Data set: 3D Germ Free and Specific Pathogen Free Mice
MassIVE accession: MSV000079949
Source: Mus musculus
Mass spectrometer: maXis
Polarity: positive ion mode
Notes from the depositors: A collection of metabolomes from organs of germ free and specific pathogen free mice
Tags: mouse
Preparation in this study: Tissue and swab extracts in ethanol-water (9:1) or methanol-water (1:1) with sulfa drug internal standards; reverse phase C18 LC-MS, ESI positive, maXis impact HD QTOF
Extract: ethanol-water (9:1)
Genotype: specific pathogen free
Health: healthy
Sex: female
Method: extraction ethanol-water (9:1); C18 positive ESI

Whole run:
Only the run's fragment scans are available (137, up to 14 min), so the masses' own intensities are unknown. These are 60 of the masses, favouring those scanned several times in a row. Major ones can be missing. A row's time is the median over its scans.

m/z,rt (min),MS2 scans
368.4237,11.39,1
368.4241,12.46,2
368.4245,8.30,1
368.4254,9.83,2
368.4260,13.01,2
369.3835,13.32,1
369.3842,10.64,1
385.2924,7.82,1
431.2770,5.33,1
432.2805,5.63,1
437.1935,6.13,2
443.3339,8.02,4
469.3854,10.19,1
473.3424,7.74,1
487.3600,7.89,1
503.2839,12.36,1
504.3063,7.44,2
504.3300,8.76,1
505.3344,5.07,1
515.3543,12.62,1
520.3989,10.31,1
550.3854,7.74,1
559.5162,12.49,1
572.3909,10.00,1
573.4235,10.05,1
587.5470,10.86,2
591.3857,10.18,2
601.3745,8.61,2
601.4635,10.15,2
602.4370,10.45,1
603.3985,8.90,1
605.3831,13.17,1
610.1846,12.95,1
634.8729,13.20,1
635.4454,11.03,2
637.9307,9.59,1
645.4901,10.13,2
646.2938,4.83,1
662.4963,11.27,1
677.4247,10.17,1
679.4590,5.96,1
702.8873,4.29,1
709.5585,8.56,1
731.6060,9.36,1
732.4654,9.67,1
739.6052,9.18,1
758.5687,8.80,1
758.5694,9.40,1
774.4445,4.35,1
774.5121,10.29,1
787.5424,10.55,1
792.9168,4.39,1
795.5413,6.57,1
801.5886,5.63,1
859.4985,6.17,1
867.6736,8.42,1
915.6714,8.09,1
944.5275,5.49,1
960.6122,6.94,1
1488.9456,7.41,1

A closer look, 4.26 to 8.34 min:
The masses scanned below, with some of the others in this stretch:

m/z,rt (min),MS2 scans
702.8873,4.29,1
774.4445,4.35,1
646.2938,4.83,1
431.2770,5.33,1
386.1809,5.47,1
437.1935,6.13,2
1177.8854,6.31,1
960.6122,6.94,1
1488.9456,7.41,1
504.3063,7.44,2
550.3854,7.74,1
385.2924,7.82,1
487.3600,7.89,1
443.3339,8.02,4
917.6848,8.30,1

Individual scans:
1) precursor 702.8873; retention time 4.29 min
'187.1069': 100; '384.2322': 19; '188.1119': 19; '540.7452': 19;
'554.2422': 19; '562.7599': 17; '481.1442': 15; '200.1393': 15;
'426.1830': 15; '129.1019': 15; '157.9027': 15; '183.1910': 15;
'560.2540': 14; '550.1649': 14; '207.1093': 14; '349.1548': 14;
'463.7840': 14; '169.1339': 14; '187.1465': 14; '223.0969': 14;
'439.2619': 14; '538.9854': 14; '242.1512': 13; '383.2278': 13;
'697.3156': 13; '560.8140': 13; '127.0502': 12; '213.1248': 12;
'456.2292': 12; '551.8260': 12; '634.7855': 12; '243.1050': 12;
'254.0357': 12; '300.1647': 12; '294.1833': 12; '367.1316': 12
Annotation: Low-mass fragments fit 169.1339 C9H17N2O+, 127.0502 C5H7N2O2+. No confident formula. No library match.

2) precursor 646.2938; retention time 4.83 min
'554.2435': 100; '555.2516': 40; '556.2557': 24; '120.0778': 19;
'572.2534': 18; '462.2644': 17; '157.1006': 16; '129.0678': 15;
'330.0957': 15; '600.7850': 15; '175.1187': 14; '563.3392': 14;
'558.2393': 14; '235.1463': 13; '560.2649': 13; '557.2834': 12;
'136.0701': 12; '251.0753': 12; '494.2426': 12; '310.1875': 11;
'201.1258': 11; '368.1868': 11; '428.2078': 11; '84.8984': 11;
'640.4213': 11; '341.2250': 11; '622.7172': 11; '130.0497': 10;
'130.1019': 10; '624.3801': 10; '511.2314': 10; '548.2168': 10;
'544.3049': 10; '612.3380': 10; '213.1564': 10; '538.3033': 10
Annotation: Low-mass fragments fit 157.1006 C12H13+, 130.0497 C5H8NO3+. No confident formula. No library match.

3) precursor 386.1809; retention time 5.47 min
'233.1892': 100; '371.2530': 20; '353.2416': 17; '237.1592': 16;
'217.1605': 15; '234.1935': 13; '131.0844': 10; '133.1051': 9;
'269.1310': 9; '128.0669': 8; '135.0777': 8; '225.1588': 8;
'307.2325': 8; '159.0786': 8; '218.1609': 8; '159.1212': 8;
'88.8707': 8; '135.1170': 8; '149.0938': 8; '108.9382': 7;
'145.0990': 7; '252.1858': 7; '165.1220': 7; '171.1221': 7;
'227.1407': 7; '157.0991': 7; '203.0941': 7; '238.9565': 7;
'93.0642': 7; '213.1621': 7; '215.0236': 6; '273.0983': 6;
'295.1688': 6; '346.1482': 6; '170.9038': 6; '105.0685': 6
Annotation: Ion formula probably C18H28NO8+. Confidence 0.56.
Assigned peaks:
  135.1170 C10H15+
  233.1892 C16H25O+
  273.0983 C12H17O7+
  346.1482 C15H24NO8+

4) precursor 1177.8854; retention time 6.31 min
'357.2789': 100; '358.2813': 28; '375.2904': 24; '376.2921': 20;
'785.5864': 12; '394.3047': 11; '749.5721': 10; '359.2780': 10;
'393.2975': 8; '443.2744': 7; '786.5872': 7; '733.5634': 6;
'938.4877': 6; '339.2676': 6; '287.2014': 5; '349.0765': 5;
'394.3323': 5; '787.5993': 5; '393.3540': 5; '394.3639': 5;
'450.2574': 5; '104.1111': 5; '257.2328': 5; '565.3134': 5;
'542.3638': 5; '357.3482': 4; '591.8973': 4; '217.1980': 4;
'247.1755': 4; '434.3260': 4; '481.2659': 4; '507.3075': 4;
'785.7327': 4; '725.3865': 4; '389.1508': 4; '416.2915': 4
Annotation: Ion formula probably C71H122N2O9P+. Confidence 0.58.
Assigned peaks:
  287.2014 C19H27O2+
  357.2789 C24H37O2+
  357.3482 C21H45N2O2+
  359.2780 C20H39O5+
  393.3540 C29H45+
  394.3323 C24H44NO3+
  416.2915 C22H43NO4P+
  434.3260 C26H44NO4+

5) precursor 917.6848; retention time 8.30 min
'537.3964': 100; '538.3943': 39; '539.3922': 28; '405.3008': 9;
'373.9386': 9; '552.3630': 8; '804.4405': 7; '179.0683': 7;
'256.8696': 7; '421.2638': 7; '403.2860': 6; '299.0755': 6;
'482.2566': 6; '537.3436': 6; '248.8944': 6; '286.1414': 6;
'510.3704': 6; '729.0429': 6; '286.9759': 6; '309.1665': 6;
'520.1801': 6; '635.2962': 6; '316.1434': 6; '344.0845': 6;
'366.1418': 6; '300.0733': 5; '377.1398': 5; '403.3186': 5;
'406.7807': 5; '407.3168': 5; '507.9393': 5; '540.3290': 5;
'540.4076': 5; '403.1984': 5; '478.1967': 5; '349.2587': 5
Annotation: Ion formula probably C58H93O8+. Confidence 0.55.
Assigned peaks:
  299.0755 C13H15O8+
  349.2587 C18H37O6+
  377.1398 C23H21O5+
  403.2860 C25H39O4+
  403.3186 C26H43O3+
  405.3008 C25H41O4+
  407.3168 C25H43O4+
  537.3436 C30H49O8+
  537.3964 C35H53O4+
  539.3922 C31H55O7+

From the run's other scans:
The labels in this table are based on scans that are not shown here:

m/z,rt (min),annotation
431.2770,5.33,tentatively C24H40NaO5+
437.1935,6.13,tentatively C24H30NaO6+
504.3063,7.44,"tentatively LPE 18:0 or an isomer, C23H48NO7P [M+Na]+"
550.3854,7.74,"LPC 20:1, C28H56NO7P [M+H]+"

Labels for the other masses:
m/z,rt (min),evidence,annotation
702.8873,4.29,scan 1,unknown
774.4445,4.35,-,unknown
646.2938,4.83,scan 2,unknown
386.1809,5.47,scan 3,tentatively C18H28NO8+
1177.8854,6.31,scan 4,tentatively C71H122N2O9P+
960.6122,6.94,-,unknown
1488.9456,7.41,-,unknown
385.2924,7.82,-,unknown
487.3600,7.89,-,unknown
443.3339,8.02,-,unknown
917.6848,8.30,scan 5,tentatively C58H93O8+